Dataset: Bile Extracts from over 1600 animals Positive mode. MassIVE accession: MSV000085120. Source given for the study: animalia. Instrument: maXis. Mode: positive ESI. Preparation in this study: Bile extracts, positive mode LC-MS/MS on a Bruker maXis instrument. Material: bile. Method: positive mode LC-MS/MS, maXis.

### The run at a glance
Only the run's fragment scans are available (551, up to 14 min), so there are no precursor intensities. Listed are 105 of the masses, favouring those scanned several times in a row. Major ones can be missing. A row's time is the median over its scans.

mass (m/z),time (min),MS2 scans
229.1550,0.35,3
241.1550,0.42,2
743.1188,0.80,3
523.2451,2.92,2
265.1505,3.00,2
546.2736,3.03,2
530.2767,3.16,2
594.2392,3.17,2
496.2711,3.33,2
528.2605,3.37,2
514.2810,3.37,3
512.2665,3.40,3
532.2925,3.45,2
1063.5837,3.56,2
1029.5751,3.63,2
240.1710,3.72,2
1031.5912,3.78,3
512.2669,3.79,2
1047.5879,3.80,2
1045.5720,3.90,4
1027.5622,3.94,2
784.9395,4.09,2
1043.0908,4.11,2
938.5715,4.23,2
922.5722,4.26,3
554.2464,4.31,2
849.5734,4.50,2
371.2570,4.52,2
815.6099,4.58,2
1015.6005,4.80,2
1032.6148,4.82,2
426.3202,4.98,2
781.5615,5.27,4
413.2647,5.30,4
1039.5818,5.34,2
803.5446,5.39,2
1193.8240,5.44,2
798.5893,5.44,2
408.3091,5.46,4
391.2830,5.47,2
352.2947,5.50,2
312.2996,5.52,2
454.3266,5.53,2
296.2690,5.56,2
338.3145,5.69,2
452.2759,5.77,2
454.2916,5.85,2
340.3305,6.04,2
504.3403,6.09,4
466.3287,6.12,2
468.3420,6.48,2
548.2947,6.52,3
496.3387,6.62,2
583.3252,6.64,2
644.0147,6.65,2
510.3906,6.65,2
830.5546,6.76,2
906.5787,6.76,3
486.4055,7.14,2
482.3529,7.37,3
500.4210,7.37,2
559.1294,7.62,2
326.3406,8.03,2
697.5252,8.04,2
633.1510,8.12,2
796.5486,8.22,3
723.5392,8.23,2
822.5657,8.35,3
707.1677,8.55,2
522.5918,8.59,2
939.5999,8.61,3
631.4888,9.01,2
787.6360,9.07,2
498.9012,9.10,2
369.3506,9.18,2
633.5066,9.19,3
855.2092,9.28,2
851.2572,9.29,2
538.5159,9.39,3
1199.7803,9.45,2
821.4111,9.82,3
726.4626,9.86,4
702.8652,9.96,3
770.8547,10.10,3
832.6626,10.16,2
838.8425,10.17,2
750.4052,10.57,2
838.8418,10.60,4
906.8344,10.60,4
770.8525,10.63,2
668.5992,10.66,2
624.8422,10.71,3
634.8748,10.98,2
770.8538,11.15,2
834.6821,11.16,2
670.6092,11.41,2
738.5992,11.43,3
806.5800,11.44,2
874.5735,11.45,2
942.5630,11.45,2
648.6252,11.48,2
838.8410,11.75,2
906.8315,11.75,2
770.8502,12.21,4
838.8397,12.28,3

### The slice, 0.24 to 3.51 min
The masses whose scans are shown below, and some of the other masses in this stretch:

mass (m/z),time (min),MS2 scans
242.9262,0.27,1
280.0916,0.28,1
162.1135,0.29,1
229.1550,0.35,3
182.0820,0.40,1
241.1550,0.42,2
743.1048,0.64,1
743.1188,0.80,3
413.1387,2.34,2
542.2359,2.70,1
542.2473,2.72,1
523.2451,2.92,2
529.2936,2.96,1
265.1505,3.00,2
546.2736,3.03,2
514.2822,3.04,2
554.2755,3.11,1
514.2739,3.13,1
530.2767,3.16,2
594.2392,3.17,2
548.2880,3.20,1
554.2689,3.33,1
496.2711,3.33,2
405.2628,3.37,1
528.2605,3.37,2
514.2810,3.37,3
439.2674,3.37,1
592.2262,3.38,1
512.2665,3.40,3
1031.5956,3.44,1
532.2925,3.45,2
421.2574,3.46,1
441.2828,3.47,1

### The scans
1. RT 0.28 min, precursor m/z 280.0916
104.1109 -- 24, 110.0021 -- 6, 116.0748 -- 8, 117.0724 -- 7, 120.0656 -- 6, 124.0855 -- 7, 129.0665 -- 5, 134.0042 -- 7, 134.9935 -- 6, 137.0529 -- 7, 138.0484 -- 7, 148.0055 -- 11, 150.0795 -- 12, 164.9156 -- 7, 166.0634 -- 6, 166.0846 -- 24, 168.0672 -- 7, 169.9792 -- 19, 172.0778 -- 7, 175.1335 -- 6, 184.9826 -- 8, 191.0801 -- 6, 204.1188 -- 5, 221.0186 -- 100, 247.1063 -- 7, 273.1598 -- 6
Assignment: Tentatively Glycero-3-phosphocholine, C[N+](C)(C)CCOP(=O)([O-])OCC(O)CO (C8H20NO6P, [M+Na]+). Class: Glycerophospholipids.
Peaks:
  221.0186 C5H11NaO6P+ loss of C3H9N
  191.0801 C6H17NaO3P+ loss of C2H3NO3
  166.0634 C5H13NO3P+ loss of C3H7NaO3
  120.0656 C4H10NO3+ loss of C4H10NaO3P
Structure candidates for C8H20NO6P [M+Na]+, most likely first:
  0.58 Glycero-3-phosphocholine, C[N+](C)(C)CCOP(=O)([O-])OCC(O)CO
  0.14 beta-glycerylphosphocholine, C[N+](C)(C)CCOP(=O)([O-])OC(CO)CO
  0.28 none of these

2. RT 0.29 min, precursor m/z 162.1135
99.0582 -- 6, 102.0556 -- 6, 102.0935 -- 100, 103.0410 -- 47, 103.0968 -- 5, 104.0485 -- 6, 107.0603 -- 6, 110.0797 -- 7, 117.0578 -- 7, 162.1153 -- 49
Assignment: Best ion formula, uncertain: C7H16NO3+. A better scan would help confirm this. Some main peaks are unassigned, so the spectrum may be mixed.

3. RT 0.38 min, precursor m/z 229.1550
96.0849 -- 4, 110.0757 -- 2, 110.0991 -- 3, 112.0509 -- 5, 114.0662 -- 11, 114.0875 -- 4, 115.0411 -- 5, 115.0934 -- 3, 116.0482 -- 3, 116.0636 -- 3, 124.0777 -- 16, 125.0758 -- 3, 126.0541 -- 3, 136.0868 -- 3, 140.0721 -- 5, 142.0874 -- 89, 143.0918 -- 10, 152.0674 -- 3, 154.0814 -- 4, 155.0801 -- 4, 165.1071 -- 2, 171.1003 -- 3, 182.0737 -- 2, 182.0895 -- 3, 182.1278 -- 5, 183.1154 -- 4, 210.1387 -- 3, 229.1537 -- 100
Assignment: Tentatively Tmap, CC(C(=O)N1CCCC1C(=O)[O-])[N+](C)(C)C (C11H21N2O3, [M]+). A better scan would help confirm this.
Peaks:
  229.1537 C11H21N2O3+ precursor
  142.0874 C7H12NO2+ loss of C4H9NO
Structure candidates for C11H20N2O3 [M]+, most likely first:
  0.62 Tmap, CC(C(=O)N1CCCC1C(=O)[O-])[N+](C)(C)C
  0.38 none of these

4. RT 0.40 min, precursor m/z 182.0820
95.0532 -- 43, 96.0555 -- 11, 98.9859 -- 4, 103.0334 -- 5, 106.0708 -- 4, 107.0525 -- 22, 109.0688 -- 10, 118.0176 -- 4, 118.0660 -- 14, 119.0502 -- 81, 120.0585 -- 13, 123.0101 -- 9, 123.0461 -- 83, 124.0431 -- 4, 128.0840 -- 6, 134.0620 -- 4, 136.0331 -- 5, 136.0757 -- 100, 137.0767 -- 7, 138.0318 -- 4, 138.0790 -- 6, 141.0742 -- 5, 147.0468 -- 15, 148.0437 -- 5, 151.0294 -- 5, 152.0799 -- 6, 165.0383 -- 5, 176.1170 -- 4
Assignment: Best ion formula, uncertain: C9H12NO3+. A better scan would help confirm this.

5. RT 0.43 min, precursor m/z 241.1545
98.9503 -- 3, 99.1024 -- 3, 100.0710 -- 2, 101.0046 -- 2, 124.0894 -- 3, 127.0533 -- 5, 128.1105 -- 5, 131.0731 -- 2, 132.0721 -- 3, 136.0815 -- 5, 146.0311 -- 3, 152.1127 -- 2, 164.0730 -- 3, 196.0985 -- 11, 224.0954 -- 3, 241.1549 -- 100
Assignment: The ion is C12H21N2O3+. A better scan would help confirm this.

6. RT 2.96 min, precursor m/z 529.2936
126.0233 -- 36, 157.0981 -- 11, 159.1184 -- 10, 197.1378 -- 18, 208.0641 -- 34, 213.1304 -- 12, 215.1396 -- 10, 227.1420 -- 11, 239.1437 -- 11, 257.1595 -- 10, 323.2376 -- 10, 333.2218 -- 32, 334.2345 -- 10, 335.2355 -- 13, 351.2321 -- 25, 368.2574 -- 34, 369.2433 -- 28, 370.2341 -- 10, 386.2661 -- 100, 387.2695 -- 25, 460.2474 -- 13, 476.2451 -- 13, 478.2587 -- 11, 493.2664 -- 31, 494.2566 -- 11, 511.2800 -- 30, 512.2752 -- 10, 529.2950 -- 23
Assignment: Best ion formula, uncertain: C26H45N2O7S+.
Peaks:
  529.2950 C26H45N2O7S+ precursor
  511.2800 C26H43N2O6S+ loss of H2O
  494.2566 C26H40NO6S+ loss of H2O + NH3
  476.2451 C26H38NO5S+ loss of 2 H2O + NH3
  460.2474 C23H40O7S+•
  368.2574 C24H34NO2+
  227.1420 C16H19O+
  215.1396 C10H19N2O3+
  213.1304 C12H21OS+
  208.0641 C7H14NO4S+
  157.0981 C7H13N2O2+

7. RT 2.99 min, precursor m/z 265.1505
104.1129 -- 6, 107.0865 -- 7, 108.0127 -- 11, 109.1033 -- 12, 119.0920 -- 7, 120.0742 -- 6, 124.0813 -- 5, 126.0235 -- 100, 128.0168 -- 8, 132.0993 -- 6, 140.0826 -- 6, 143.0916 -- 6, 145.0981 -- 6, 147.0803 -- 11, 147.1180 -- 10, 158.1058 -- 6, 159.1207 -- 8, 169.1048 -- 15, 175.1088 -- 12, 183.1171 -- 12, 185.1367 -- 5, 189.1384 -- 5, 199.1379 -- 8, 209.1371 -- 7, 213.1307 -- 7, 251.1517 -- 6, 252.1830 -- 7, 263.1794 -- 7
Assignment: Low-mass fragments fit 143.0916 C5H11N4O+. Formula: undetermined. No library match.

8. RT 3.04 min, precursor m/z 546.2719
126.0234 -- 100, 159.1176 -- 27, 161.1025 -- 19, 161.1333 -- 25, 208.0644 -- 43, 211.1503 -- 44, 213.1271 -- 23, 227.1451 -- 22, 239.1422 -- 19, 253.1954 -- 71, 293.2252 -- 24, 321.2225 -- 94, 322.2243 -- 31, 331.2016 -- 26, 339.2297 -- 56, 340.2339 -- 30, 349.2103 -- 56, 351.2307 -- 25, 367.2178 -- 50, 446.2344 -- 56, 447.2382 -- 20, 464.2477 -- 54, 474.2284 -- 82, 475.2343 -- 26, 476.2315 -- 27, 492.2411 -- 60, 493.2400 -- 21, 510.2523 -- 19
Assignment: Best ion formula, uncertain: C26H44NO9S+.
Peaks:
  510.2523 C26H40NO7S+ loss of 2 H2O
  492.2411 C26H38NO6S+ loss of 3 H2O
  464.2477 C25H38NO5S+
  446.2344 C25H36NO4S+
  351.2307 C24H31O2+
  340.2339 C15H34NO7+
  339.2297 C23H31O2+
  293.2252 C22H29+
  253.1954 C19H25+
  239.1422 C17H19O+
  227.1451 C13H23OS+
  213.1271 C15H17O+
  211.1503 C13H23S+
  208.0644 C7H14NO4S+
  161.1333 C12H17+
  159.1176 C12H15+

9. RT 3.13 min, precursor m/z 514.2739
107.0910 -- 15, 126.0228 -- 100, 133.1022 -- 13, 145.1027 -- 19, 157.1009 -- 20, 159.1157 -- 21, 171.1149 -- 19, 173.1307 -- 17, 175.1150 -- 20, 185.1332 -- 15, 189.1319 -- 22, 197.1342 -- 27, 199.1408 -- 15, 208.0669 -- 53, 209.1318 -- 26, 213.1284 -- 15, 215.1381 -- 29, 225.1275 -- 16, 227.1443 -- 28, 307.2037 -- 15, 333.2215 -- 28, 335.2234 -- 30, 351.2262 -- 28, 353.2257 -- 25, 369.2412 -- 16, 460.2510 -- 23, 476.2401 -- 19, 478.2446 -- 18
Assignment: Low-mass fragments fit 157.1009 C12H13+, 133.1022 C10H13+. Formula: undetermined. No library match.

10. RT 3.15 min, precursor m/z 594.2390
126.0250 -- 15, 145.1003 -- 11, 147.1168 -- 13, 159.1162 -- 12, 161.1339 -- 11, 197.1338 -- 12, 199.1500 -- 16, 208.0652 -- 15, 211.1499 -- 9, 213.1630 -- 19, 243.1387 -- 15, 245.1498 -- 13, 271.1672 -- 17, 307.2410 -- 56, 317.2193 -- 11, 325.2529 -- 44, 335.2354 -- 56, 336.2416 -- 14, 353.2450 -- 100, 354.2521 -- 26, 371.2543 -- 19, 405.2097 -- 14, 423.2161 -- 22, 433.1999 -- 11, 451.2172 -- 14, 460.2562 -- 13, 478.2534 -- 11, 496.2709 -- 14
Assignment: C26H44NO10S2+; most likely C26H43NO10S2 as [M+H]+. No structure assigned. Class: Steroids and steroid derivatives.
Peaks:
  496.2709 C26H42NO6S+ loss of H2O4S
  478.2534 C26H38O8+•
  353.2450 C24H33O2+
  335.2354 C24H31O+
  325.2529 C23H33O+
  307.2410 C23H31+
  271.1672 C18H23O2+
  243.1387 C16H19O2+
  213.1630 C16H21+
  208.0652 C7H14NO4S+
  199.1500 C12H23S+
  197.1338 C15H17+
  159.1162 C12H15+
  147.1168 C11H15+
  145.1003 C11H13+
Structure candidates for C26H43NO10S2 [M+H]+, most likely first:
  0.15 CC(CCC(=O)NCCS(=O)(=O)O)C1CCC2C3C(O)CC4CC(OS(=O)(=O)O)CCC4(C)C3CC(=O)C12C (in silico)
  0.03 CC(CCC(=O)NCCS(=O)(=O)O)C1CCC2C3C(OS(=O)(=O)O)CC4CC(O)CCC4(C)C3CC(=O)C12C (in silico)
  0.82 none of these

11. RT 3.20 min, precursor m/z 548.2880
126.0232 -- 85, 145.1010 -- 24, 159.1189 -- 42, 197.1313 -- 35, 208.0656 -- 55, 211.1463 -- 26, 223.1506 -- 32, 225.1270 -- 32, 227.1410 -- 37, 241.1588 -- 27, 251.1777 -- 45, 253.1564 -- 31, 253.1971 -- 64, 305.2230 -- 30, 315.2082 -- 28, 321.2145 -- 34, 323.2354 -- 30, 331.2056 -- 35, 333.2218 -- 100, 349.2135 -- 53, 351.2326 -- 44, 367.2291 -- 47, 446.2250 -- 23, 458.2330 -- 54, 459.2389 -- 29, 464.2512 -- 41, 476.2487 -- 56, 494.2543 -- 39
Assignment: Best ion formula, uncertain: C26H46NO9S+. Class: Steroids and steroid derivatives.
Peaks:
  476.2487 C26H38NO5S+
  459.2389 C23H39O7S+ loss of C3H7NO2
  349.2135 C24H29O2+
  333.2218 C24H29O+
  323.2354 C23H31O+
  251.1777 C19H23+
  241.1588 C17H21O+
  225.1270 C16H17O+
  223.1506 C14H23S+
  197.1313 C15H17+
  145.1010 C11H13+
  126.0232 C2H8NO3S+

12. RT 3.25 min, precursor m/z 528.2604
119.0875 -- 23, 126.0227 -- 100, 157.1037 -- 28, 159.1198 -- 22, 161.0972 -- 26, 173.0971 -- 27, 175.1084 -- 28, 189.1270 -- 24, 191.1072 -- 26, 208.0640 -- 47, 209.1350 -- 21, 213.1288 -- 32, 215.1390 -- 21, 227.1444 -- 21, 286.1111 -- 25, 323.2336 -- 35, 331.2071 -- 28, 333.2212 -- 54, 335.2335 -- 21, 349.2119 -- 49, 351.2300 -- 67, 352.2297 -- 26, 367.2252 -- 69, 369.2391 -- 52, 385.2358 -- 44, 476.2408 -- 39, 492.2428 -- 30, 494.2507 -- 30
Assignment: Best ion formula, uncertain: C26H42NO8S+. Class: Steroids and steroid derivatives.
Peaks:
  492.2428 C26H38NO6S+ loss of 2 H2O
  476.2408 C23H40O8S+•
  385.2358 C24H33O4+
  367.2252 C24H31O3+
  352.2297 C20H34NO2S+ loss of C6H8O6
  351.2300 C24H31O2+
  333.2212 C24H29O+
  286.1111 C13H20NO4S+
  227.1444 C16H19O+
  213.1288 C15H17O+
  209.1350 C13H21S+
  208.0640 C7H14NO4S+
  191.1072 C12H15O2+
  189.1270 C13H17O+
  173.0971 C12H13O+
  161.0972 C11H13O+
  159.1198 C9H19S+
  157.1037 C9H17S+

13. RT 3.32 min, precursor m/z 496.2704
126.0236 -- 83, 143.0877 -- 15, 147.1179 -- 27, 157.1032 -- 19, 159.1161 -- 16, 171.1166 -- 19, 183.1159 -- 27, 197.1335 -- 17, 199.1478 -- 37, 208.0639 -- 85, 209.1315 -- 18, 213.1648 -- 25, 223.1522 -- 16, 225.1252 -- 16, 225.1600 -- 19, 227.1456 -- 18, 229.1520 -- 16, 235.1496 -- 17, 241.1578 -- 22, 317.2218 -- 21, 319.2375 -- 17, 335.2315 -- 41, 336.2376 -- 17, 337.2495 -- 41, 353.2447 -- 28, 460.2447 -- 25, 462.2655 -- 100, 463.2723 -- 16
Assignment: The ion is C26H42NO6S+.
Peaks:
  241.1578 C17H21O+
  235.1496 C18H19+
  227.1456 C13H23OS+
  223.1522 C14H23S+
  213.1648 C16H21+
  209.1315 C16H17+
  208.0639 C7H14NO4S+
  199.1478 C15H19+
  197.1335 C15H17+
  183.1159 C14H15+
  171.1166 C13H15+
  159.1161 C12H15+
  147.1179 C11H15+
  143.0877 C8H15S+

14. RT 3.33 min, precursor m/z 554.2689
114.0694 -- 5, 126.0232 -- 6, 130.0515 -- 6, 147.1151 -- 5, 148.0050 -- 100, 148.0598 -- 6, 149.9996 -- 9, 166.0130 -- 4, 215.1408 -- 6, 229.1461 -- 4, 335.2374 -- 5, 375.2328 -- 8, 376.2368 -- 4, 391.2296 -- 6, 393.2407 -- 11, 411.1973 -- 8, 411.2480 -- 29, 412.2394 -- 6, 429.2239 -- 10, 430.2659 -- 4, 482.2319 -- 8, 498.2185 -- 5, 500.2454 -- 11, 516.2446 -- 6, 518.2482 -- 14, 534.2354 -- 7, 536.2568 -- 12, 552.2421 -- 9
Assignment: Losses from the precursor: H2O to 536.2568, 2 H2O to 518.2482. Formula: undetermined. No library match.

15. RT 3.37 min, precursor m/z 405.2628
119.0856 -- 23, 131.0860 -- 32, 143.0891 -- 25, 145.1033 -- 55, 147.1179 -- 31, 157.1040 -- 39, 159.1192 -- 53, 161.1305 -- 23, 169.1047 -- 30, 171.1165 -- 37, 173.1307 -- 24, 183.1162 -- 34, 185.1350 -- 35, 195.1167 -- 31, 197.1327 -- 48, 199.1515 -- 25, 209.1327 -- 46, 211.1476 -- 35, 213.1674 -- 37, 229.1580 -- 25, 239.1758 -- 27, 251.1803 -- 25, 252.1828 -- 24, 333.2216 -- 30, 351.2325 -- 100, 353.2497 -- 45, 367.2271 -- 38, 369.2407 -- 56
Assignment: The ion is C24H37O5+.

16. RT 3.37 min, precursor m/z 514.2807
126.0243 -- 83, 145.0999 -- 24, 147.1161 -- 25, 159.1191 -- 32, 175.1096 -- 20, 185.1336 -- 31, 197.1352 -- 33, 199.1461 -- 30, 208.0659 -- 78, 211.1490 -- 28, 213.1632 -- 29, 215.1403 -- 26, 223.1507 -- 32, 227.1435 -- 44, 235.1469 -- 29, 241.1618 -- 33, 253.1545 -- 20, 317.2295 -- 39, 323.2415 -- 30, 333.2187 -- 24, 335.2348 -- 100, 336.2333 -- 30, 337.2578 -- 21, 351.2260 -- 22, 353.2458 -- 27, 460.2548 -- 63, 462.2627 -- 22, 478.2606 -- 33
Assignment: C26H44NO7S+; most likely C26H43NO7S as [M+H]+. No structure assigned.
Peaks:
  478.2606 C26H40NO5S+ loss of 2 H2O
  460.2548 C26H38NO4S+ loss of 3 H2O
  353.2458 C24H33O2+
  335.2348 C24H31O+
  317.2295 C21H33S+ loss of C5H11NO7
  241.1618 C14H25OS+
  235.1469 C18H19+
  227.1435 C16H19O+
  223.1507 C14H23S+
  213.1632 C16H21+
  211.1490 C16H19+
  197.1352 C12H21S+
  185.1336 C14H17+
  159.1191 C9H19S+
  147.1161 C11H15+
Structure candidates for C26H43NO7S [M+H]+, most likely first:
  0.54 7-oxo-taurodeoxycholate, CC(CCC(=O)NCCS(=O)(=O)O)C1CCC2C3C(=O)CC4CC(O)CCC4(C)C3CC(O)C12C
  0.46 none of these

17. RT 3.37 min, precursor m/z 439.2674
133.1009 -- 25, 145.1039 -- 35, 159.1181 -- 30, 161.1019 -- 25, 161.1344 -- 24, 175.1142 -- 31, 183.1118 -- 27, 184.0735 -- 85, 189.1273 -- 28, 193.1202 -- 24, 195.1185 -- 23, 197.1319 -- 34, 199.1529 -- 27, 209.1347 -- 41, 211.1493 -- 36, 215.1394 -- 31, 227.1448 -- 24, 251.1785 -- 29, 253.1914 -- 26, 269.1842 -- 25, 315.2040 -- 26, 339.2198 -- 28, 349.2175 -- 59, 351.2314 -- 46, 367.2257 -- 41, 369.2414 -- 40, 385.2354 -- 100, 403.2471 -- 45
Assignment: Losses from the precursor: 2 H2O to 403.2471, 3 H2O to 385.2354. Low-mass fragments fit 159.1181 C12H15+, 133.1009 C10H13+. Formula: undetermined. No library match.

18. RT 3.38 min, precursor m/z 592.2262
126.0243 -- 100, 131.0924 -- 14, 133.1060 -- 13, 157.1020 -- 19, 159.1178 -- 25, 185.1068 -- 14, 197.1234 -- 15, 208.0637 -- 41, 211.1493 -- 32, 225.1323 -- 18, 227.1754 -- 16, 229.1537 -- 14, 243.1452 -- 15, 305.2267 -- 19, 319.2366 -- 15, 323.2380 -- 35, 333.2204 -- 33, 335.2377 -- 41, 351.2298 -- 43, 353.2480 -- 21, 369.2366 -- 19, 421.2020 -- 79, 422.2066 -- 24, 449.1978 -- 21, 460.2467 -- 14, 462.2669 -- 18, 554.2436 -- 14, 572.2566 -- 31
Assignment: Low-mass fragments fit 159.1178 C12H15+, 157.1020 C12H13+. Formula: undetermined. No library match.

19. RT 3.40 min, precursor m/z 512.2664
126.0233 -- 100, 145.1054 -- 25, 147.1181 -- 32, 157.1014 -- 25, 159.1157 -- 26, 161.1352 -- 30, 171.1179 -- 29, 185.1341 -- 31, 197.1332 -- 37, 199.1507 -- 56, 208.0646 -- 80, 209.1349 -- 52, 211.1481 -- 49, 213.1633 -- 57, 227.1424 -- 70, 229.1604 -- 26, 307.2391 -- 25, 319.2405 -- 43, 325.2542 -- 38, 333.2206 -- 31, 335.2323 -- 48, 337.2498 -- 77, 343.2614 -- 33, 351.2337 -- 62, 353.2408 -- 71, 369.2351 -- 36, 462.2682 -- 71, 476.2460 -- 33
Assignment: The ion is C26H42NO7S+. Class: Steroids and steroid derivatives.
Peaks:
  476.2460 C26H38NO5S+ loss of 2 H2O
  369.2351 C20H35NO3S+•
  343.2614 C23H35O2+ loss of C3H7NO5S
  333.2206 C24H29O+
  319.2405 C24H31+
  227.1424 C16H19O+
  213.1633 C16H21+
  211.1481 C16H19+
  209.1349 C13H21S+
  208.0646 C7H14NO4S+
  199.1507 C12H23S+
  197.1332 C15H17+
  171.1179 C13H15+
  161.1352 C9H21S+
  159.1157 C12H15+
  157.1014 C12H13+
  147.1181 C11H15+
  145.1054 C8H17S+

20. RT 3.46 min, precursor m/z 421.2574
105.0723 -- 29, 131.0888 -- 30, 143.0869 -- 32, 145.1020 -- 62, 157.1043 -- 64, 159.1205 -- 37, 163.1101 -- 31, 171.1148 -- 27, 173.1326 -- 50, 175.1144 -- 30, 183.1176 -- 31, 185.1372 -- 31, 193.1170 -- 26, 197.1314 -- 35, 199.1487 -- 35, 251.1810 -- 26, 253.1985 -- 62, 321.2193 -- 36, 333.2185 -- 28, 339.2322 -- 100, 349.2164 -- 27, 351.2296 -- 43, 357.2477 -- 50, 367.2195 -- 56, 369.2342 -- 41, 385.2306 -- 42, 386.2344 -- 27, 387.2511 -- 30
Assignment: The ion is C24H37O6+.

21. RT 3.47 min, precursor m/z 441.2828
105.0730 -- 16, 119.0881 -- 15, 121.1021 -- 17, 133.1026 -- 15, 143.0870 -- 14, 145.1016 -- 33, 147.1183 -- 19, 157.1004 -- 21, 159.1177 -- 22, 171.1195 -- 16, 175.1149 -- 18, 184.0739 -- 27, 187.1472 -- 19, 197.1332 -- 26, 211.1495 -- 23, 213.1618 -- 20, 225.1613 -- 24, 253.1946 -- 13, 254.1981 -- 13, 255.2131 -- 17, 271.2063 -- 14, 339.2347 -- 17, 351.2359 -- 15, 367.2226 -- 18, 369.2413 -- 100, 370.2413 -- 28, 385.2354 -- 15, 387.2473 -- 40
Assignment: C24H41O7+; most likely C24H40O7 as [M+H]+. No structure assigned.

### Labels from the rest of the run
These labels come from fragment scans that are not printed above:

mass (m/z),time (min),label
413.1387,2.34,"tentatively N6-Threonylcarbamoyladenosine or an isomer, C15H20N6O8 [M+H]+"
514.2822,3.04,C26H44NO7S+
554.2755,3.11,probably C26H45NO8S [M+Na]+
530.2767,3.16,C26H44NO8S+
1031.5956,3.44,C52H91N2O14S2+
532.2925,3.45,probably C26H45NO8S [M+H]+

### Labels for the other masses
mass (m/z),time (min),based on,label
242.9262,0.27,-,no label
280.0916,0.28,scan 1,"tentatively Glycero-3-phosphocholine, C8H20NO6P [M+Na]+"
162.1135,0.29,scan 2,tentatively C7H16NO3+ (the spectrum may be mixed)
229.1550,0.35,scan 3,"tentatively Tmap, C11H21N2O3 [M]+"
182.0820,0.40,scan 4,tentatively C9H12NO3+
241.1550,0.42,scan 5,probably C12H21N2O3+
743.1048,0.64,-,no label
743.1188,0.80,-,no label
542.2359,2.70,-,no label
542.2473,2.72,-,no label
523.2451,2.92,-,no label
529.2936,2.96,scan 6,tentatively C26H45N2O7S+
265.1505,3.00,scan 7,no label
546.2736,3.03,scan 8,tentatively C26H44NO9S+
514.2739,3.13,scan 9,no label
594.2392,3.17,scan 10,probably C26H43NO10S2 [M+H]+
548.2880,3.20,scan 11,tentatively C26H46NO9S+
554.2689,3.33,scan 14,no label
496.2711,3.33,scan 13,C26H42NO6S+
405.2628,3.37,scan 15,probably C24H37O5+
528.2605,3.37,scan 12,tentatively C26H42NO8S+
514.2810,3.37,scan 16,probably C26H43NO7S [M+H]+
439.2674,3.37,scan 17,no label
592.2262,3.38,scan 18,no label
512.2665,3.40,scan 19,C26H42NO7S+
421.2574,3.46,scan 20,probably C24H37O6+
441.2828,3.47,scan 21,probably C24H40O7 [M+H]+